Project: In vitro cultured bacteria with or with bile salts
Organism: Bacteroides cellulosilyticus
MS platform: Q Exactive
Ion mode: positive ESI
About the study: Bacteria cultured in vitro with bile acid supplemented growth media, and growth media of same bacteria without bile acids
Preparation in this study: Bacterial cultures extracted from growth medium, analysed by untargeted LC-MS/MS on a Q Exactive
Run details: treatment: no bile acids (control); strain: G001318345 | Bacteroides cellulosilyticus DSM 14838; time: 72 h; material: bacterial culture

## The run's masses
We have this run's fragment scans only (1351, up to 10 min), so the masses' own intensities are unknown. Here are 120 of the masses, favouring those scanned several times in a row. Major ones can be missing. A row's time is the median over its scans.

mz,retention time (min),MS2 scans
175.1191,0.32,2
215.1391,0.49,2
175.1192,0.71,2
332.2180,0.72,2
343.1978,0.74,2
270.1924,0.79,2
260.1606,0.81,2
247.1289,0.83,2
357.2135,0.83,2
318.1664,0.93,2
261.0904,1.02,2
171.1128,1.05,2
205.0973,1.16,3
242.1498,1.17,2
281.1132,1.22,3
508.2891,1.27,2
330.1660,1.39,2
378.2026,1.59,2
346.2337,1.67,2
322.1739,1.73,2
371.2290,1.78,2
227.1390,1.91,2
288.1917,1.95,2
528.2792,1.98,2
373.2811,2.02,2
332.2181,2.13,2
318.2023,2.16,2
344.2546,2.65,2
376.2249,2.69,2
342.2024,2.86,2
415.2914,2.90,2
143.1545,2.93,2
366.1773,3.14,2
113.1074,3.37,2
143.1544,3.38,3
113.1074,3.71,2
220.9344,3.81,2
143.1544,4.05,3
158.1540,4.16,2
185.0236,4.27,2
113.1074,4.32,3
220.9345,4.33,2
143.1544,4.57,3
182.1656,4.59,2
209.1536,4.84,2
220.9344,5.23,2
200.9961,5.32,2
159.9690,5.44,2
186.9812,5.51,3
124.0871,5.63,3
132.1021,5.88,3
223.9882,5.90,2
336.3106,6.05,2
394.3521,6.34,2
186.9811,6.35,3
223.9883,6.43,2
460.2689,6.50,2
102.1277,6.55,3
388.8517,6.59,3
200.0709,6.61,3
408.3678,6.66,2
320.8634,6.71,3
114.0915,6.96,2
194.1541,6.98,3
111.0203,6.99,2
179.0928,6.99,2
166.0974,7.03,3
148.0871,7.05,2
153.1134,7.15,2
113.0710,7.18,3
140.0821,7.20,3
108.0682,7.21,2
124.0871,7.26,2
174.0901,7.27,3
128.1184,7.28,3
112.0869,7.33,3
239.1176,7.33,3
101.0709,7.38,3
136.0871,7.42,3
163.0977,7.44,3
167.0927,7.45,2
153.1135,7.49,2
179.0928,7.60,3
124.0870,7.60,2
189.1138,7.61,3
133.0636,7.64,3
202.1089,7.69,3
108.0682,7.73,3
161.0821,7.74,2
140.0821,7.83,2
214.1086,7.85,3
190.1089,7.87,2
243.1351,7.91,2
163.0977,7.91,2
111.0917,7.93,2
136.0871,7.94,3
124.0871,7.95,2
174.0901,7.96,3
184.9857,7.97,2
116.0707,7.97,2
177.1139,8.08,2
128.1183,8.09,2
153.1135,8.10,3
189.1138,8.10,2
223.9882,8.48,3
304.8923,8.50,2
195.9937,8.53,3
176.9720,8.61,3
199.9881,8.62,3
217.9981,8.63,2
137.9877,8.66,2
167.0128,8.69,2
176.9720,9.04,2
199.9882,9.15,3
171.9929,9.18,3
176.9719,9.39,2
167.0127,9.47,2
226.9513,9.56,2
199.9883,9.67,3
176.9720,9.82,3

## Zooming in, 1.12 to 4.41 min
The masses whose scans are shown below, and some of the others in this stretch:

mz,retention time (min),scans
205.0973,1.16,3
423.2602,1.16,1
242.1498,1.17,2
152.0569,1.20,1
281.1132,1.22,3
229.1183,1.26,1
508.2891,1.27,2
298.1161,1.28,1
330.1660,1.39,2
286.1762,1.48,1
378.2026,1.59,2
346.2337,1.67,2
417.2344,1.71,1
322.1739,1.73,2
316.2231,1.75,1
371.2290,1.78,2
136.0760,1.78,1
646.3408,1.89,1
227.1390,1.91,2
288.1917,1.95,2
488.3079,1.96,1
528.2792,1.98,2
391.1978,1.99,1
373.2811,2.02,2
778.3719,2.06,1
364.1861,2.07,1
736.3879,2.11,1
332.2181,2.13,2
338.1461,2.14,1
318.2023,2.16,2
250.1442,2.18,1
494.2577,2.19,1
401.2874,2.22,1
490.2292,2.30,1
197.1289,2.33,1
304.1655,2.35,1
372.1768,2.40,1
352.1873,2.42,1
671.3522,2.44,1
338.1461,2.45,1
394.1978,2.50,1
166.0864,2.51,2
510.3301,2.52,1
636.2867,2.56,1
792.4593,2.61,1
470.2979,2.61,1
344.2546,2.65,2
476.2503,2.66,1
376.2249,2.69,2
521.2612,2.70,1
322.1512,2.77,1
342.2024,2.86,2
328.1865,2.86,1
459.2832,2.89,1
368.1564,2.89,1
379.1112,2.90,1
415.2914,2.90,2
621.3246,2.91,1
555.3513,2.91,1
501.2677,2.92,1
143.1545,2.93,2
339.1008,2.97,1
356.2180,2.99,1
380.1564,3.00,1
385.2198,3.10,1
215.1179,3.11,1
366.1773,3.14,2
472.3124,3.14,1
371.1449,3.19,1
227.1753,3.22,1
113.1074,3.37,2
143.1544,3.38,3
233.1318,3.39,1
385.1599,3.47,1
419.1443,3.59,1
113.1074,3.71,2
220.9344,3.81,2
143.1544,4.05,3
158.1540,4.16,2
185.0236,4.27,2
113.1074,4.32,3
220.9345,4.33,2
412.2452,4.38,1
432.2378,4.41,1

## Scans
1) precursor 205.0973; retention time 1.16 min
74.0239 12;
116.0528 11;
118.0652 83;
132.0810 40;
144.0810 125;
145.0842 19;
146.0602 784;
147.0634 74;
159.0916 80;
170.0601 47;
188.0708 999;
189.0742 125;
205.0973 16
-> Tryptophan, C11H12N2O2, [M+H]+, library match (level 2). SMILES NC(Cc1c[nH]c2ccccc12)C(=O)O Alternative with the same formula: O=C(O)CNCc1c[nH]c2ccccc12.
Peak assignments: 74.0239: C2H4NO2+; 118.0652: C8H8N+ (loss of C3H5NO2); 132.0810: C9H10N+ (loss of C2H3NO2); 144.0810: C10H10N+ (loss of CH3NO2); 146.0602: C9H8NO+ (loss of C2H5NO); 159.0916: C10H11N2+ (loss of CH2O2); 170.0601: C11H8NO+ (loss of H2O + NH3); 188.0708: C11H10NO2+ (loss of NH3); 205.0973: precursor

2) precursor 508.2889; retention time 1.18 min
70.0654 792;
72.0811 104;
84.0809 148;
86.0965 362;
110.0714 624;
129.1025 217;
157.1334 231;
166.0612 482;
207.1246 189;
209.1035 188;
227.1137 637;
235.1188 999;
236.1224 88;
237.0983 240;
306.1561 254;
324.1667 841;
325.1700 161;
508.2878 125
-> Likely formula C23H37N7O6 ([M+H]+, ion C23H38N7O6+). Estimated probability 0.93.
Chance of each structure for C23H37N7O6 [M+H]+: CC(C)CC(NC(=O)C(C)N)C(=O)N1CCCC1C(=O)NC(Cc1c[nH]cn1)C(=O)NC(C)C(=O)O (0.28); CCC(C)C(NC(=O)C(C)N)C(=O)N1CCCC1C(=O)NC(Cc1cnc[nH]1)C(=O)NC(C)C(=O)O (in silico) (0.08); something else (0.64)
Peak assignments: 70.0654: C4H8N+; 72.0811: C4H10N+; 84.0809: C5H10N+; 86.0965: C5H12N+; 110.0714: C5H8N3+; 129.1025: C6H13N2O+; 157.1334: C8H17N2O+; 166.0612: C7H8N3O2+; 207.1246: C10H15N4O+; 209.1035: C9H13N4O2+; 227.1137: C9H15N4O3+; 237.0983: C10H13N4O3+; 306.1561: C14H20N5O3+; 324.1667: C14H22N5O4+; 508.2878: precursor

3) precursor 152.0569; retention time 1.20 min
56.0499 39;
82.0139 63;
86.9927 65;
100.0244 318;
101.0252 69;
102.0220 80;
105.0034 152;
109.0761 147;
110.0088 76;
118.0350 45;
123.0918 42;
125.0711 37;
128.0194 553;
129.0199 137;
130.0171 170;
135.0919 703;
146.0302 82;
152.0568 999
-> Best ion formula, uncertain: C5H6N5O+. Much of the strong signal is not assigned to this ion.

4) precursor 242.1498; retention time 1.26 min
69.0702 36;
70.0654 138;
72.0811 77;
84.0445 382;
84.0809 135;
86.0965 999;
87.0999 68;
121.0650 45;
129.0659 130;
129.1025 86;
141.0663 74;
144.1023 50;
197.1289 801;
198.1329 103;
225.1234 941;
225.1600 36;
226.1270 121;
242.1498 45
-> Likely formula C11H19N3O3 ([M+H]+, ion C11H20N3O3+). Estimated probability 0.83. Likely class: Carboxylic acids and derivatives.
Chance of each structure for C11H19N3O3 [M+H]+: CC(C)CC1NC(=O)C(CCC(N)=O)NC1=O (0.51); 3-(5-butan-2-yl-3,6-dioxopiperazin-2-yl)propanamide, CCC(C)C1NC(=O)C(CCC(N)=O)NC1=O (in silico) (0.04); something else (0.45)
Peak assignments: 70.0654: C4H8N+; 72.0811: C4H10N+; 84.0445: C4H6NO+; 84.0809: C5H10N+; 86.0965: C5H12N+; 121.0650: C8H9O+; 129.0659: C5H9N2O2+; 129.1025: C6H13N2O+; 141.0663: C6H9N2O2+; 144.1023: C7H14NO2+ (loss of C4H6N2O); 197.1289: C10H17N2O2+ (loss of CH3NO); 225.1234: C11H17N2O3+ (loss of NH3); 242.1498: precursor

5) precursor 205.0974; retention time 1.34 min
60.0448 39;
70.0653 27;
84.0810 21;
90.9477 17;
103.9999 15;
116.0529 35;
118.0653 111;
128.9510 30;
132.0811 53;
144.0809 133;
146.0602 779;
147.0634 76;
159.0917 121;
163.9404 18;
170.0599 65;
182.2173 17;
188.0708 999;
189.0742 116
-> Neutral formula C11H12N2O2 ([M+H]+); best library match Tryptophan, SMILES NC(Cc1c[nH]c2ccccc12)C(=O)O. Alternative with the same formula: O=C(O)CNCc1c[nH]c2ccccc12. (Organoheterocyclic compounds > Indoles and derivatives).
Peak assignments: 118.0653: C8H8N+ (loss of C3H5NO2); 132.0811: C9H10N+ (loss of C2H3NO2); 144.0809: C10H10N+ (loss of CH3NO2); 146.0602: C9H8NO+ (loss of C2H5NO); 159.0917: C10H11N2+ (loss of CH2O2); 170.0599: C11H8NO+ (loss of H2O + NH3); 188.0708: C11H10NO2+ (loss of NH3)

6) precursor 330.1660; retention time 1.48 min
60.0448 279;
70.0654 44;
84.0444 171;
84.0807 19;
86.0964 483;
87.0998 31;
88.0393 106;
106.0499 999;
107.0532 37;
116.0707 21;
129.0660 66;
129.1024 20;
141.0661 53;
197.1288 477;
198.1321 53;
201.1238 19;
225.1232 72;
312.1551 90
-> Ion formula C14H24N3O6+; adduct and structure open. Estimated probability 1.00. Likely class: Carboxylic acids and derivatives.
Chance of each structure: Glu-Leu-Ser, CC(C)CC(NC(=O)C(N)CCC(=O)O)C(=O)NC(CO)C(=O)O as [M+H-H2O]+ (0.12); CC(C)CC(NC(=O)C1CCC(=O)N1)C(=O)NC(CO)C(=O)O as [M+H]+ (in silico) (0.07); Glu-Ile-Ser, CCC(C)C(NC(=O)C(N)CCC(=O)O)C(=O)NC(CO)C(=O)O as [M+H-H2O]+ (0.04); something else (0.77)
Peak assignments: 60.0448: C2H6NO+; 70.0654: C4H8N+; 84.0444: C4H6NO+; 86.0964: C5H12N+; 88.0393: C3H6NO2+; 106.0499: C3H8NO3+; 129.0660: C5H9N2O2+; 141.0661: C6H9N2O2+; 197.1288: C10H17N2O2+; 225.1232: C11H17N2O3+; 312.1551: C14H22N3O5+ (loss of H2O)

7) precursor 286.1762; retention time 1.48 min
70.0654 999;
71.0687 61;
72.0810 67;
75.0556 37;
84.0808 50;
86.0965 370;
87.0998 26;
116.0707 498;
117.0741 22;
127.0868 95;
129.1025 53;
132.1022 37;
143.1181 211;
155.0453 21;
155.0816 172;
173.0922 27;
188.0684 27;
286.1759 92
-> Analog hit: H-Pro-Val-OH | CC(C)C(NC(=O)C1CCCN1)C(=O)O | [M+H]+ | delta +71.0371 | +C3H5NO. Formula C13H23N3O4, [M+H]+. The link is tentative.
Peak assignments: 70.0654: C4H8N+; 72.0810: C4H10N+; 84.0808: C5H10N+; 86.0965: C5H12N+; 116.0707: C5H10NO2+; 129.1025: C6H13N2O+; 143.1181: C7H15N2O+; 155.0816: C7H11N2O2+; 286.1759: precursor

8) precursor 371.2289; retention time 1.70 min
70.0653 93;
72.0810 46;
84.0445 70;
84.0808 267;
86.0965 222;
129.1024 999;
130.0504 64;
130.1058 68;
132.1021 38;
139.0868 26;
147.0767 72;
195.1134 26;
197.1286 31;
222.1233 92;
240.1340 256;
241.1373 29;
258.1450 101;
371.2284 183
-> Ion formula C17H31N4O5+; adduct and structure open. Estimated probability 1.00.
Chance of each structure: Glu-Lys-Leu, CC(C)CC(NC(=O)C(CCCCN)NC(=O)C(N)CCC(=O)O)C(=O)O as [M+H-H2O]+ (0.06); CC(C)CC(NC(=O)C(CCCCN)NC(=O)C1CCC(=O)N1)C(=O)O as [M+H]+ (in silico) (0.04); Glu-Lys-Ile, CCC(C)C(NC(=O)C(CCCCN)NC(=O)C(N)CCC(=O)O)C(=O)O as [M+H-H2O]+ (0.04); something else (0.86)
Peak assignments: 70.0653: C4H8N+; 72.0810: C4H10N+; 84.0445: C4H6NO+; 84.0808: C5H10N+; 86.0965: C5H12N+; 129.1024: C6H13N2O+; 130.0504: C5H8NO3+; 147.0767: C5H11N2O3+; 222.1233: C11H16N3O2+; 240.1340: C11H18N3O3+; 258.1450: C11H20N3O4+; 371.2284: precursor

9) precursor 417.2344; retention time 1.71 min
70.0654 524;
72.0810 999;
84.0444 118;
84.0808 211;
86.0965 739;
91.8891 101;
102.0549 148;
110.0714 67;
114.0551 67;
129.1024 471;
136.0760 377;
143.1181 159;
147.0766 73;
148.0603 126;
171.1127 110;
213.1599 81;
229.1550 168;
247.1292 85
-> Best ion formula, uncertain: C18H33N4O7+. Estimated probability 0.66.
Peak assignments: 70.0654: C4H8N+; 72.0810: C4H10N+; 84.0444: C4H6NO+; 84.0808: C5H10N+; 86.0965: C5H12N+; 102.0549: C4H8NO2+; 110.0714: C5H8N3+; 114.0551: C5H8NO2+; 129.1024: C6H13N2O+; 136.0760: C8H10NO+; 143.1181: C7H15N2O+; 147.0766: C5H11N2O3+; 148.0603: C5H10NO4+; 171.1127: C8H15N2O2+; 213.1599: C11H21N2O2+; 229.1550: C11H21N2O3+; 247.1292: C10H19N2O5+

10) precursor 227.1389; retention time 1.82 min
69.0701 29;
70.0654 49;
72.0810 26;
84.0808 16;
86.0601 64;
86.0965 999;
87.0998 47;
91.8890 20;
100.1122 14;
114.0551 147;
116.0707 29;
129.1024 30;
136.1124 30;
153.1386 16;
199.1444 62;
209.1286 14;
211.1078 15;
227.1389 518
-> Likely formula C11H18N2O3 ([M+H]+, ion C11H19N2O3+). Estimated probability 0.98. Likely class: Carboxylic acids and derivatives.
Chance of each structure for C11H18N2O3 [M+H]+: CCC(C)C1NC(=O)C2C(O)CCN2C1=O (0.06); CCC(C)C1NC(=O)C2CC(O)CN2C1=O (0.05); cyclo(L-Leu-L-4-Hyp), CC(C)CC1NC(=O)C2CC(O)CN2C1=O (0.05); CC(C)CC1NC(=O)C2C(O)CCN2C1=O (0.04); CCC(C)C1NC(=O)C2CCC(O)N2C1=O (0.03); something else (0.77)
Peak assignments: 70.0654: C4H8N+; 86.0601: C4H8NO+; 86.0965: C5H12N+; 114.0551: C5H8NO2+; 199.1444: C10H19N2O2+ (loss of CO); 227.1389: precursor

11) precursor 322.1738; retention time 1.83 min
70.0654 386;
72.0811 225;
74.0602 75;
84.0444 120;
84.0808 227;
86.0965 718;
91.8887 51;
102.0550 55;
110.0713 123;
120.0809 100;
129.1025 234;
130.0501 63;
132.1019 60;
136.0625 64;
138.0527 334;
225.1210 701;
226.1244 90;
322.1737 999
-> Likely formula C14H25N3O4 ([M+Na]+, ion C14H25N3NaO4+). Estimated probability 0.92.
Chance of each structure for C14H25N3O4 [M+Na]+: Leu-Ala-Pro, CC(C)CC(N)C(=O)NC(C)C(=O)N1CCCC1C(=O)O (0.16); Ile-Ala-Pro, CCC(C)C(N)C(=O)NC(C)C(=O)N1CCCC1C(=O)O (0.15); something else (0.69)
Peak assignments: 70.0654: C4H8N+; 72.0811: C4H10N+; 74.0602: C3H8NO+; 84.0444: C4H6NO+; 84.0808: C5H10N+; 86.0965: C5H12N+; 102.0550: C4H8NO2+; 110.0713: C5H8N3+; 120.0809: C8H10N+; 129.1025: C6H13N2O+; 130.0501: C5H8NO3+; 132.1019: C6H14NO2+; 138.0527: C5H9NNaO2+; 225.1210: C9H18N2NaO3+ (loss of C5H7NO); 322.1737: precursor

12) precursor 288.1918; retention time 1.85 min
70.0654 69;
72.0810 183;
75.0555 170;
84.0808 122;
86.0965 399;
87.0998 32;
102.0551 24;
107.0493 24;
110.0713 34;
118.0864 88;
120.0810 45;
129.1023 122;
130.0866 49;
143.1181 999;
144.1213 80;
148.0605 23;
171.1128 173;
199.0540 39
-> Likely formula C13H25N3O4 ([M+H]+, ion C13H26N3O4+). Estimated probability 0.96.
Chance of each structure for C13H25N3O4 [M+H]+: Gly-Ile-Val, CCC(C)C(NC(=O)CN)C(=O)NC(C(=O)O)C(C)C (0.23); Gly-Leu-Val, CC(C)CC(NC(=O)CN)C(=O)NC(C(=O)O)C(C)C (0.07); something else (0.70)
Peak assignments: 70.0654: C4H8N+; 72.0810: C4H10N+; 75.0555: C2H7N2O+; 84.0808: C5H10N+; 86.0965: C5H12N+; 118.0864: C5H12NO2+; 120.0810: C8H10N+; 129.1023: C6H13N2O+; 130.0866: C6H12NO2+; 143.1181: C7H15N2O+; 171.1128: C8H15N2O2+

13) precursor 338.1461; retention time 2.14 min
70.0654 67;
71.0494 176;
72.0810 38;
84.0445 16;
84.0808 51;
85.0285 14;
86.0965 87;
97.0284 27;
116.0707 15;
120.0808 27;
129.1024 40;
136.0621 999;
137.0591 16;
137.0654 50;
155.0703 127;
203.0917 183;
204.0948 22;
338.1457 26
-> Likely formula C14H19N5O5 ([M+H]+, ion C14H20N5O5+). Estimated probability 0.95. Likely class: Purine nucleosides.
Peak assignments: 70.0654: C4H8N+; 71.0494: C4H7O+; 84.0808: C5H10N+; 86.0965: C5H12N+; 136.0621: C5H6N5+; 155.0703: C8H11O3+; 203.0917: C9H15O5+; 338.1457: precursor

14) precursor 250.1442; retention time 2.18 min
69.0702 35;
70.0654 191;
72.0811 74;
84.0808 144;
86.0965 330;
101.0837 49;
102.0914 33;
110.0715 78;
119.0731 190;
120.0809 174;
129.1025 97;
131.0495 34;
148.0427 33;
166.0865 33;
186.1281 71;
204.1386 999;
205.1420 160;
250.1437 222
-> Ion formula C14H20NO3+; adduct and structure open. Estimated probability 1.00. Likely class: Carboxylic acids and derivatives.
Peak assignments: 70.0654: C4H8N+; 72.0811: C4H10N+; 84.0808: C5H10N+; 86.0965: C5H12N+; 119.0731: C8H9N+•; 120.0809: C8H10N+; 186.1281: C13H16N+ (loss of CH2O2 + H2O); 204.1386: C13H18NO+ (loss of CH2O2); 250.1437: precursor

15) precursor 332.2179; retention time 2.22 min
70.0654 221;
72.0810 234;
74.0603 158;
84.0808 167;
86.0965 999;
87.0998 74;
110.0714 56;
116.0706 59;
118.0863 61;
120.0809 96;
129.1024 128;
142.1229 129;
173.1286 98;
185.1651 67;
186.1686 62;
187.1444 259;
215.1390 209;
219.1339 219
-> Likely formula C15H29N3O5 ([M+H]+, ion C15H30N3O5+). Estimated probability 0.96.
Chance of each structure for C15H29N3O5 [M+H]+: Ile-Thr-Val, CCC(C)C(N)C(=O)NC(C(=O)NC(C(=O)O)C(C)C)C(C)O (0.14); something else (0.86)
Peak assignments: 70.0654: C4H8N+; 72.0810: C4H10N+; 74.0603: C3H8NO+; 84.0808: C5H10N+; 86.0965: C5H12N+; 110.0714: C5H8N3+; 116.0706: C5H10NO2+; 118.0863: C5H12NO2+; 120.0809: C8H10N+; 129.1024: C6H13N2O+; 142.1229: C8H16NO+; 173.1286: C8H17N2O2+; 185.1651: C10H21N2O+; 187.1444: C9H19N2O2+; 215.1390: C10H19N2O3+; 219.1339: C9H19N2O4+

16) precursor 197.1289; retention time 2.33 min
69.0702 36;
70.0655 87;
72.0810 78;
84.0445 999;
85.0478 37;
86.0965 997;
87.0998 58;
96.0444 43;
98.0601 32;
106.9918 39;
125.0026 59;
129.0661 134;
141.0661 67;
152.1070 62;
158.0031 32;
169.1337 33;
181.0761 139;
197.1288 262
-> Ion formula C10H17N2O2+; adduct and structure open. Estimated probability 0.93. Likely class: Carboxylic acids and derivatives. Possibly formed in the source.
Peak assignments: 70.0655: C4H8N+; 72.0810: C4H10N+; 84.0445: C4H6NO+; 86.0965: C5H12N+; 96.0444: C5H6NO+; 129.0661: C5H9N2O2+ (loss of C5H8); 141.0661: C6H9N2O2+ (loss of C4H8); 152.1070: C9H14NO+ (loss of CH3NO); 197.1288: precursor

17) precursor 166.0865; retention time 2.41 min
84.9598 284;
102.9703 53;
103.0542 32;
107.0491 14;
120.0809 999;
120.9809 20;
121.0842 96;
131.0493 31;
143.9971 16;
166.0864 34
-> Ion formula C9H12NO2+; adduct and structure open. Possibly formed in the source. Estimated probability 1.00.
Peak assignments: 120.0809: C8H10N+ (loss of CH2O2); 166.0864: precursor

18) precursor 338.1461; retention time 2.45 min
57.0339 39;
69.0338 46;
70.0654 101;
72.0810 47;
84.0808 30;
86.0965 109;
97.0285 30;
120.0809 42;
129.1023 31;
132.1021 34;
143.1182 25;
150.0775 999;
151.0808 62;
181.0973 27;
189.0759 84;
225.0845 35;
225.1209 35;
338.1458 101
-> Likely formula C14H19N5O5 ([M+H]+, ion C14H20N5O5+). Estimated probability 0.91. Likely class: Purine nucleosides.
Peak assignments: 69.0338: C4H5O+; 70.0654: C4H8N+; 72.0810: C4H10N+; 86.0965: C5H12N+; 120.0809: C8H10N+; 150.0775: C6H8N5+; 189.0759: C8H13O5+; 338.1458: precursor

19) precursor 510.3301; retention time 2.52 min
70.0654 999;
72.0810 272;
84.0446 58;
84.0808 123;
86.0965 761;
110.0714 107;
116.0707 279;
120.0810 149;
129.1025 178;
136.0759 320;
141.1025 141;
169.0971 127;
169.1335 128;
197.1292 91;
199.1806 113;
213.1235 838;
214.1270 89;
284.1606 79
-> Likely formula C25H43N5O6 ([M+H]+, ion C25H44N5O6+). Estimated probability 0.97. Likely class: Polypeptides.
Chance of each structure for C25H43N5O6 [M+H]+: CC(C)CC(N)C(=O)NC(CC(C)C)C(=O)NC(C)C(=O)N1CCCC1C(=O)N1CCCC1C(=O)O (in silico) (0.06); CCC(C)C(N)C(=O)NC(C(=O)NC(C)C(=O)N1CCCC1C(=O)N1CCCC1C(=O)O)C(C)CC (in silico) (0.03); CCC(C)C(NC(=O)C(N)CC(C)C)C(=O)NC(C)C(=O)N1CCCC1C(=O)N1CCCC1C(=O)O (in silico) (0.03); something else (0.88)
Peak assignments: 70.0654: C4H8N+; 72.0810: C4H10N+; 84.0446: C4H6NO+; 84.0808: C5H10N+; 86.0965: C5H12N+; 110.0714: C5H8N3+; 116.0707: C5H10NO2+; 120.0810: C8H10N+; 129.1025: C6H13N2O+; 136.0759: C8H10NO+; 141.1025: C7H13N2O+; 169.0971: C8H13N2O2+; 169.1335: C9H17N2O+; 197.1292: C10H17N2O2+; 199.1806: C11H23N2O+; 213.1235: C10H17N2O3+; 284.1606: C13H22N3O4+

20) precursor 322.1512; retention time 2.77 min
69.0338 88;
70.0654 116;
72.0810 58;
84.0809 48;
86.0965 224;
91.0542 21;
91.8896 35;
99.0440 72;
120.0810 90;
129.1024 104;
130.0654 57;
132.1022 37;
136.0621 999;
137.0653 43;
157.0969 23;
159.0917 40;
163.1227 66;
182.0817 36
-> Likely formula C14H19N5O4 ([M+H]+, ion C14H20N5O4+). Estimated probability 0.86. Likely class: Purine nucleosides.
Chance of each structure for C14H19N5O4 [M+H]+: famciclovir, CC(=O)OCC(CCn1cnc2c[nH]c(=N)nc21)COC(C)=O (0.10); something else (0.90)
Peak assignments: 69.0338: C4H5O+; 70.0654: C4H8N+; 72.0810: C4H10N+; 84.0809: C5H10N+; 86.0965: C5H12N+; 99.0440: C5H7O2+; 120.0810: C8H10N+; 129.1024: C6H13N2O+; 130.0654: C9H8N+; 136.0621: C5H6N5+; 159.0917: C10H11N2+; 163.1227: C10H15N2+

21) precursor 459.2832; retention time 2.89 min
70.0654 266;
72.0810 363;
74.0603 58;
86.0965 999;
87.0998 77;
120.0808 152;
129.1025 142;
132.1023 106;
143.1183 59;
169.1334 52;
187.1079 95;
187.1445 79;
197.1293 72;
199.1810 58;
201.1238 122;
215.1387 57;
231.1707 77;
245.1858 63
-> Best ion formula, uncertain: C21H39N4O7+. Estimated probability 0.70.
Peak assignments: 70.0654: C4H8N+; 72.0810: C4H10N+; 74.0603: C3H8NO+; 86.0965: C5H12N+; 120.0808: C8H10N+; 129.1025: C6H13N2O+; 132.1023: C6H14NO2+; 143.1183: C7H15N2O+; 169.1334: C9H17N2O+; 187.1079: C8H15N2O3+; 187.1445: C9H19N2O2+; 197.1293: C10H17N2O2+; 199.1810: C11H23N2O+; 201.1238: C9H17N2O3+; 215.1387: C10H19N2O3+; 231.1707: C11H23N2O3+; 245.1858: C12H25N2O3+

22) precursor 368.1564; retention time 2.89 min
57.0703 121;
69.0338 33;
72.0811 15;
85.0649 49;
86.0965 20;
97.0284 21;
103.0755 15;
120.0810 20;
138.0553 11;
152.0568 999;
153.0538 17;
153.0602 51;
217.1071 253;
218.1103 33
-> Likely formula C15H21N5O6 ([M+H]+, ion C15H22N5O6+). Estimated probability 0.99.
Chance of each structure for C15H21N5O6 [M+H]+: CC(C)CC(=O)Nc1nc2c(ncn2C2OC(CO)C(O)C2O)c(=O)[nH]1 (in silico) (0.16); something else (0.84)
Peak assignments: 57.0703: C4H9+; 85.0649: C5H9O+; 152.0568: C5H6N5O+; 217.1071: C10H17O5+

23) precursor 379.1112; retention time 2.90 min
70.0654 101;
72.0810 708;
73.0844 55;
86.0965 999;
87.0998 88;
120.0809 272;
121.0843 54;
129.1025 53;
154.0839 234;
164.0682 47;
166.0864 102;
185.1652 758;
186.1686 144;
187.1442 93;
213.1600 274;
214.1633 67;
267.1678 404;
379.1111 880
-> Low-mass fragments fit 129.1025 C6H13N2O+, 120.0809 C8H10N+, 86.0965 C5H12N+, 72.0810 C4H10N+, 70.0654 C4H8N+. Often a marker: 120.0809 (phenylalanine immonium), 86.0965 (leucine or isoleucine immonium); isomers are possible. Ranked ion formulas (unconfirmed): C12H24KN2O9+, score 0.31.

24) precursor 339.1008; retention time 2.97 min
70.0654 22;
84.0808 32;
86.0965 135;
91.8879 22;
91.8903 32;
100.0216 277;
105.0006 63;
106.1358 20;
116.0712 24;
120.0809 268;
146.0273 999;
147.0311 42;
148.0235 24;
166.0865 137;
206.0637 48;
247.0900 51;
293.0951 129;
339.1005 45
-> Likely formula C15H18N2O5S ([M+H]+, ion C15H19N2O5S+). Estimated probability 0.97.
Chance of each structure for C15H18N2O5S [M+H]+: CC1(C(=O)NC(Cc2ccccc2)C(=O)O)NC(C(=O)O)CS1 (in silico) (0.19); O=C(O)C(Cc1ccccc1)NC(=O)C1CSCC(C(=O)O)N1 (in silico) (0.03); something else (0.78)
Peak assignments: 86.0965: C5H12N+; 100.0216: C4H6NS+; 105.0006: C3H5O2S+; 120.0809: C8H10N+; 146.0273: C5H8NO2S+; 166.0865: C9H12NO2+; 206.0637: C11H12NOS+; 247.0900: C13H15N2OS+ (loss of C2H4O4); 293.0951: C14H17N2O3S+ (loss of CH2O2); 339.1005: precursor

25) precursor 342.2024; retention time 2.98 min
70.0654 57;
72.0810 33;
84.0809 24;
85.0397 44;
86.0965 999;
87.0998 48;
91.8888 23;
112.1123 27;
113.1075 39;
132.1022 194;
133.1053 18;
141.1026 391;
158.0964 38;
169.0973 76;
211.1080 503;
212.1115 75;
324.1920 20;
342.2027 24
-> Best ion formula, uncertain: C16H28N3O5+. Estimated probability 0.82.
Peak assignments: 70.0654: C4H8N+; 85.0397: C3H5N2O+; 86.0965: C5H12N+; 132.1022: C6H14NO2+; 141.1026: C7H13N2O+; 169.0973: C8H13N2O2+; 211.1080: C10H15N2O3+; 342.2027: precursor

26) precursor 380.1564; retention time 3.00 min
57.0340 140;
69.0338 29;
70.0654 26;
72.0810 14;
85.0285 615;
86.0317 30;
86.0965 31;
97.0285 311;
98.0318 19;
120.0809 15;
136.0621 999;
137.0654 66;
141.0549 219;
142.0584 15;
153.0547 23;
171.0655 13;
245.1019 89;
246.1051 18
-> [M+H]+ of C16H21N5O6, probably CCC(=O)OC1C(CO)OC(n2cnc3c(N)ncnc32)C1OC(=O)CC. Estimated probability 0.80.
Chance of each structure for C16H21N5O6 [M+H]+: CCC(=O)OC1C(CO)OC(n2cnc3c(N)ncnc32)C1OC(=O)CC (0.80); something else (0.20)
Peak assignments: 57.0340: C3H5O+; 85.0285: C4H5O2+; 97.0285: C5H5O2+; 136.0621: C5H6N5+ protonated adenine; 141.0549: C7H9O3+; 245.1019: C11H17O6+ from *C1OC(CO)C(OC(=O)CC)C1OC(=O)CC

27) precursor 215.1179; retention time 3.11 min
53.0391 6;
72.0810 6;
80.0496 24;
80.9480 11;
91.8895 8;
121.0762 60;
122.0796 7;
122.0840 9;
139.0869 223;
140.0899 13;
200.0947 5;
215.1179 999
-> Likely formula C13H14N2O ([M+H]+, ion C13H15N2O+). Estimated probability 0.96.
Chance of each structure for C13H14N2O [M+H]+: 4-[(5,6-dimethylpyrazin-2-yl)methyl]phenol, Cc1ncc(Cc2ccc(O)cc2)nc1C (0.16); Cc1cnc(C)c(Cc2ccc(O)cc2)n1 (in silico) (0.04); something else (0.80)
Peak assignments: 80.0496: C5H6N+; 121.0762: C7H9N2+ (loss of C6H6O); 139.0869: C7H11N2O+ (loss of C6H4); 215.1179: precursor

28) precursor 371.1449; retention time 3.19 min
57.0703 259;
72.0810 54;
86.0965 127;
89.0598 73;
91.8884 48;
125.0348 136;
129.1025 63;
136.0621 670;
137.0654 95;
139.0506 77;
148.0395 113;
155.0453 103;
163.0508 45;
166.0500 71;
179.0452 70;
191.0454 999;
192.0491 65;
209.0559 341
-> Best ion formula, uncertain: C16H23N2O8+. Estimated probability 0.59.
Peak assignments: 57.0703: C4H9+; 72.0810: C4H10N+; 86.0965: C5H12N+; 89.0598: C4H9O2+; 125.0348: C5H5N2O2+; 129.1025: C6H13N2O+; 139.0506: C6H7N2O2+; 148.0395: C8H6NO2+; 155.0453: C6H7N2O3+; 163.0508: C8H7N2O2+; 166.0500: C8H8NO3+; 179.0452: C8H7N2O3+; 191.0454: C9H7N2O3+; 209.0559: C9H9N2O4+

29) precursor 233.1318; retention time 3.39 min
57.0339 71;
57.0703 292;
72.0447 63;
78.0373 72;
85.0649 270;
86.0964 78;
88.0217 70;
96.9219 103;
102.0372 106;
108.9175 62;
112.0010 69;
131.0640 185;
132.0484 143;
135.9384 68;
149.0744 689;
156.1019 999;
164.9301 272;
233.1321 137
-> Likely formula C10H20N2O2S ([M+H]+, ion C10H21N2O2S+). Estimated probability 0.96.
Chance of each structure for C10H20N2O2S [M+H]+: CCC(C)C(=O)NCCC(=O)NCCS (in silico) (0.15); something else (0.85)
Peak assignments: 57.0339: C3H5O+; 57.0703: C4H9+; 72.0447: C3H6NO+; 78.0373: C2H8NS+; 85.0649: C5H9O+; 86.0964: C5H12N+; 88.0217: C3H6NS+; 102.0372: C4H8NS+; 131.0640: C5H11N2S+; 132.0484: C5H10NOS+; 149.0744: C5H13N2OS+ (loss of C5H8O); 156.1019: C8H14NO2+ (loss of C2H7NS); 233.1321: precursor

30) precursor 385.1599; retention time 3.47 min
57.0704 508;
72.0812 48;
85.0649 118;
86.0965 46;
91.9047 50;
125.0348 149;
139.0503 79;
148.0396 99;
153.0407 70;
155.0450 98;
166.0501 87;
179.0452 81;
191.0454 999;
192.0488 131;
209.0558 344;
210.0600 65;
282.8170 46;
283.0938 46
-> Likely formula C17H24N2O8 ([M+H]+, ion C17H25N2O8+). Estimated probability 0.94.
Peak assignments: 57.0704: C4H9+; 72.0812: C4H10N+; 85.0649: C5H9O+; 86.0965: C5H12N+; 125.0348: C5H5N2O2+; 139.0503: C6H7N2O2+; 148.0396: C8H6NO2+; 155.0450: C6H7N2O3+; 166.0501: C8H8NO3+; 179.0452: C8H7N2O3+; 191.0454: C9H7N2O3+; 209.0558: C9H9N2O4+; 283.0938: C12H15N2O6+

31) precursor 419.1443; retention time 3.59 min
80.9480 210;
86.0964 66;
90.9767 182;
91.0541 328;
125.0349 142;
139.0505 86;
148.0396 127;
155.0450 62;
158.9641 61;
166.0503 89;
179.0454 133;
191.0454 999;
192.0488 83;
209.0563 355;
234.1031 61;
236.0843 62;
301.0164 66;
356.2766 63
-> Low-mass fragments fit 155.0450 C6H7N2O3+, 139.0505 C6H7N2O2+, 125.0349 C5H5N2O2+, 91.0541 C7H7+, 86.0964 C5H12N+. Often a marker: 91.0541 (benzyl or tropylium); isomers are possible.

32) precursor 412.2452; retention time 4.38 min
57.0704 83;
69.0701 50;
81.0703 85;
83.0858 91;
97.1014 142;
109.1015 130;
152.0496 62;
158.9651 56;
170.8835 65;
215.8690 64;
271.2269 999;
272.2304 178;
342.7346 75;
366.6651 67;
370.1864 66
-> [M+H]+ of LPE 13:0, C18H38NO7P (rule-based lipid annotation).
Peak assignments: 57.0704: C4H9+; 69.0701: C5H9+; 81.0703: C6H9+; 83.0858: C6H11+; 97.1014: C7H13+; 109.1015: C8H13+; 152.0496: C11H6N+; 271.2269: C16H31O3+

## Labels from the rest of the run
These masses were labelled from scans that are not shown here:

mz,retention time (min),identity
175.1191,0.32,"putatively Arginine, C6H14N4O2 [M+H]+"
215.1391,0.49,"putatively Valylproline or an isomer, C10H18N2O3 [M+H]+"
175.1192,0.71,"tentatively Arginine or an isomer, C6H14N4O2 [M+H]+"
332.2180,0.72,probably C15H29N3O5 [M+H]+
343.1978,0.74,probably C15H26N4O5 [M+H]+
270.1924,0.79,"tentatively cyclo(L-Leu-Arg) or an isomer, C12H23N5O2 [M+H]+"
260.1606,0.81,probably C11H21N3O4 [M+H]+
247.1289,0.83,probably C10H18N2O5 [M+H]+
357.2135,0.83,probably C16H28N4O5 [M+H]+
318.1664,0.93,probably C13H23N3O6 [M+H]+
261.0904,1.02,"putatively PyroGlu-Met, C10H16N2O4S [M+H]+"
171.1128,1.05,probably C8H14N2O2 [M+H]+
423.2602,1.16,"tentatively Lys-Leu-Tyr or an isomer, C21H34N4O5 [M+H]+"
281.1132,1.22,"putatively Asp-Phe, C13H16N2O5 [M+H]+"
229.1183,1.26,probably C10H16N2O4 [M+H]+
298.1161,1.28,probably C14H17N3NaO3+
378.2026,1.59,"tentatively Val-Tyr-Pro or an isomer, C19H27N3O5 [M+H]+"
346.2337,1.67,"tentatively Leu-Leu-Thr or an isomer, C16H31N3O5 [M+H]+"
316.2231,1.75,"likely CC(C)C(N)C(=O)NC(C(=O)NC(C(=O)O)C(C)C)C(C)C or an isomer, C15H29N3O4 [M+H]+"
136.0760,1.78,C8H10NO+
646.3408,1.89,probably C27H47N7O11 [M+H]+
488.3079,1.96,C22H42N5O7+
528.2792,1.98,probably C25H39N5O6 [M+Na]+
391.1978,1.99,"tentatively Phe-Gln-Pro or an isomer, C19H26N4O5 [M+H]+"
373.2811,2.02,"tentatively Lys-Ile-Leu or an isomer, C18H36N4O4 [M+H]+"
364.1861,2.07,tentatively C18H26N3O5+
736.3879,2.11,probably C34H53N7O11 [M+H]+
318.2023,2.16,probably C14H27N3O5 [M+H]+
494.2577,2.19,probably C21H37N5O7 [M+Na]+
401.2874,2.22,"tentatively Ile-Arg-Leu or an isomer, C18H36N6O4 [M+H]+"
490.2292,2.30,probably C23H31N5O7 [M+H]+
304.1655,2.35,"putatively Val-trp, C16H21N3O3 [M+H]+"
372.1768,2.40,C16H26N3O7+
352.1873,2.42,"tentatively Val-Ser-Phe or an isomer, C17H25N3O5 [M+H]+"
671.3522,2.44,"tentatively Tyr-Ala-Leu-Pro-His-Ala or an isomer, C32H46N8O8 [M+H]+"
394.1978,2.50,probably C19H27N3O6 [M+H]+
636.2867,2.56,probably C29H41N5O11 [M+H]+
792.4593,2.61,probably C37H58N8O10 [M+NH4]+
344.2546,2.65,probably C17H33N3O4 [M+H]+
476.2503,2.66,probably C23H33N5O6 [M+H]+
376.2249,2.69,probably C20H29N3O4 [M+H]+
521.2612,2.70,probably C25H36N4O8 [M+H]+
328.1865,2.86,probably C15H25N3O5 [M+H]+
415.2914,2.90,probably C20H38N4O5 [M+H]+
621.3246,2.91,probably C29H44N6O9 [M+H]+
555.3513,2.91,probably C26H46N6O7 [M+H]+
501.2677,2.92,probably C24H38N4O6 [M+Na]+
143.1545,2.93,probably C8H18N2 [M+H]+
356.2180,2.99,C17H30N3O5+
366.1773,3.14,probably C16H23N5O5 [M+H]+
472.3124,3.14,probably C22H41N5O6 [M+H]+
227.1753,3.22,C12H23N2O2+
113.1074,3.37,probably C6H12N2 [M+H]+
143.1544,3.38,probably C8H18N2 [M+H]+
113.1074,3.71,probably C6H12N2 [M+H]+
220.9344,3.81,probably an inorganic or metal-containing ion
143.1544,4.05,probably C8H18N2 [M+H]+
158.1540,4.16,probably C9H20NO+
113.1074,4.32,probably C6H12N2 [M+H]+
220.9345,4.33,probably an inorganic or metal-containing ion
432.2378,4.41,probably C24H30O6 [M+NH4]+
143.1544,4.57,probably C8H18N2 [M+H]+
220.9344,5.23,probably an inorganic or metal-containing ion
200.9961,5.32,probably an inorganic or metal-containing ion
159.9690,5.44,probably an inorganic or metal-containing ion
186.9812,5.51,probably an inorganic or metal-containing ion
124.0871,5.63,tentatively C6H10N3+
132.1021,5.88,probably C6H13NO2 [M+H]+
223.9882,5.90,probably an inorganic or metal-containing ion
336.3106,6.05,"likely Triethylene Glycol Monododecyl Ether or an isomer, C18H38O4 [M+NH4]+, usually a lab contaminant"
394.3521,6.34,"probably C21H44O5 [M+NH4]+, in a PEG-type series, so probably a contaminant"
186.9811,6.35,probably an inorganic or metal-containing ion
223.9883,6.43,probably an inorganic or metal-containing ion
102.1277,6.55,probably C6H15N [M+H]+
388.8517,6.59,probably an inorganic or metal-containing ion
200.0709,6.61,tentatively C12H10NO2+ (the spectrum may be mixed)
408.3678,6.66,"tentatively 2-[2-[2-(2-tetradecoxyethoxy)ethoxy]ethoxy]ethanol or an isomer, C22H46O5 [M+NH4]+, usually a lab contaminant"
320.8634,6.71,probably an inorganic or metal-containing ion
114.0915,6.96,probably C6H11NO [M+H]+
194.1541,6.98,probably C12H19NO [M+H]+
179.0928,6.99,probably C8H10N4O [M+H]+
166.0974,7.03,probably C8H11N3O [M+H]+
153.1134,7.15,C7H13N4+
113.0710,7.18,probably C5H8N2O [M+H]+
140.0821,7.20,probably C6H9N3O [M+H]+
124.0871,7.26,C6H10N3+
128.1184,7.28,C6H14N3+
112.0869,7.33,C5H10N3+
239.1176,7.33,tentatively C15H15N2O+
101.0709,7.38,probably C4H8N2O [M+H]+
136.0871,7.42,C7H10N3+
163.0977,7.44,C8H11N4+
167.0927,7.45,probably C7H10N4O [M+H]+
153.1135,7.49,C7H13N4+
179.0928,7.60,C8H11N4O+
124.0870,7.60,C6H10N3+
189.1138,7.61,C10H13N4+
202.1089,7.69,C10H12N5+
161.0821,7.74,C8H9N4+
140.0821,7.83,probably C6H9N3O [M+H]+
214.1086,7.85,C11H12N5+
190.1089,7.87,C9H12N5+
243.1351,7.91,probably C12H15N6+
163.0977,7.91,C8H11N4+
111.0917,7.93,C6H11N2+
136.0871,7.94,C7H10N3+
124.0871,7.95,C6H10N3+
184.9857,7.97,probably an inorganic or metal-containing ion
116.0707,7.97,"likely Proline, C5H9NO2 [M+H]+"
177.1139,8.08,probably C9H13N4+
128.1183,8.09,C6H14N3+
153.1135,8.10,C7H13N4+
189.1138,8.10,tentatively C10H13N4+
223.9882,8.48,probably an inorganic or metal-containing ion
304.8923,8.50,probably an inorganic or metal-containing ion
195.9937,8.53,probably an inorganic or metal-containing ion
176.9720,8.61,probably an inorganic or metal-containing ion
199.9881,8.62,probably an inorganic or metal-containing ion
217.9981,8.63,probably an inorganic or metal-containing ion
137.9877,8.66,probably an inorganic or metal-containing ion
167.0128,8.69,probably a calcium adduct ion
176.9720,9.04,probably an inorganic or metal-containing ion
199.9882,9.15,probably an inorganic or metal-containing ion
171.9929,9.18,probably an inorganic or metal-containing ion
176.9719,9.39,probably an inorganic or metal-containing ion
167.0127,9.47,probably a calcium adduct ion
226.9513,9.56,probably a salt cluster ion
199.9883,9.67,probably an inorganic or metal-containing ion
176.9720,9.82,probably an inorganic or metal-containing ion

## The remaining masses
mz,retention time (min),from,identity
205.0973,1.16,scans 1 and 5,"putatively Tryptophan or an isomer, C11H12N2O2 [M+H]+"
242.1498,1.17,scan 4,probably C11H19N3O3 [M+H]+
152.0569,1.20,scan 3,tentatively C5H6N5O+ (the spectrum may be mixed)
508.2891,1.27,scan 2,probably C23H37N7O6 [M+H]+
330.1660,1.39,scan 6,C14H24N3O6+
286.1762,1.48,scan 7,probably C13H23N3O4 [M+H]+
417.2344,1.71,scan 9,tentatively C18H33N4O7+
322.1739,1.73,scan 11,probably C14H25N3O4 [M+Na]+
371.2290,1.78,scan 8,C17H31N4O5+
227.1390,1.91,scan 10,probably C11H18N2O3 [M+H]+
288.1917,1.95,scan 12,probably C13H25N3O4 [M+H]+
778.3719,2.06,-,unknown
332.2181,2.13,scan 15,probably C15H29N3O5 [M+H]+
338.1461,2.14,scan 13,probably C14H19N5O5 [M+H]+
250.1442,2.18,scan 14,C14H20NO3+
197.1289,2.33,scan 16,C10H17N2O2+
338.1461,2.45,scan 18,probably C14H19N5O5 [M+H]+
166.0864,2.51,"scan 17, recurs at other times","C9H12NO2+ (perhaps background, or a peak's tail)"
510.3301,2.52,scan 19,probably C25H43N5O6 [M+H]+
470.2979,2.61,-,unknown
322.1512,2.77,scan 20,probably C14H19N5O4 [M+H]+
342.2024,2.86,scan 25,tentatively C16H28N3O5+
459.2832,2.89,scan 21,tentatively C21H39N4O7+
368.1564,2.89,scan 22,probably C15H21N5O6 [M+H]+
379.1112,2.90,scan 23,unknown
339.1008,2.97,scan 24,probably C15H18N2O5S [M+H]+
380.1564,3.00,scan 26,"likely CCC(=O)OC1C(CO)OC(n2cnc3c(N)ncnc32)C1OC(=O)CC, C16H21N5O6 [M+H]+"
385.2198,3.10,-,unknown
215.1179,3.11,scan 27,probably C13H14N2O [M+H]+
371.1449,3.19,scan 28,tentatively C16H23N2O8+
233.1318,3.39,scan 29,probably C10H20N2O2S [M+H]+
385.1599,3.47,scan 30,probably C17H24N2O8 [M+H]+
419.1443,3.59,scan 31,unknown
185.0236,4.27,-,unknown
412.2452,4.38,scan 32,"LPE 13:0, C18H38NO7P [M+H]+"
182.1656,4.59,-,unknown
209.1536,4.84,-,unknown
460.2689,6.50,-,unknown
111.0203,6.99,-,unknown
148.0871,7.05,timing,probably [M+H-H2O]+ of the molecule that gives 166.0974 (C8H11N3O)
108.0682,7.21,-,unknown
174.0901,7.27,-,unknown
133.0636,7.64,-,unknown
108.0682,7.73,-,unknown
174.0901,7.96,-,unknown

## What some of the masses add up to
- At 7.03 min, 2 masses probably come from one molecule, C8H11N3O: 166.0974 [M+H]+ and 148.0871 [M+H-H2O]+.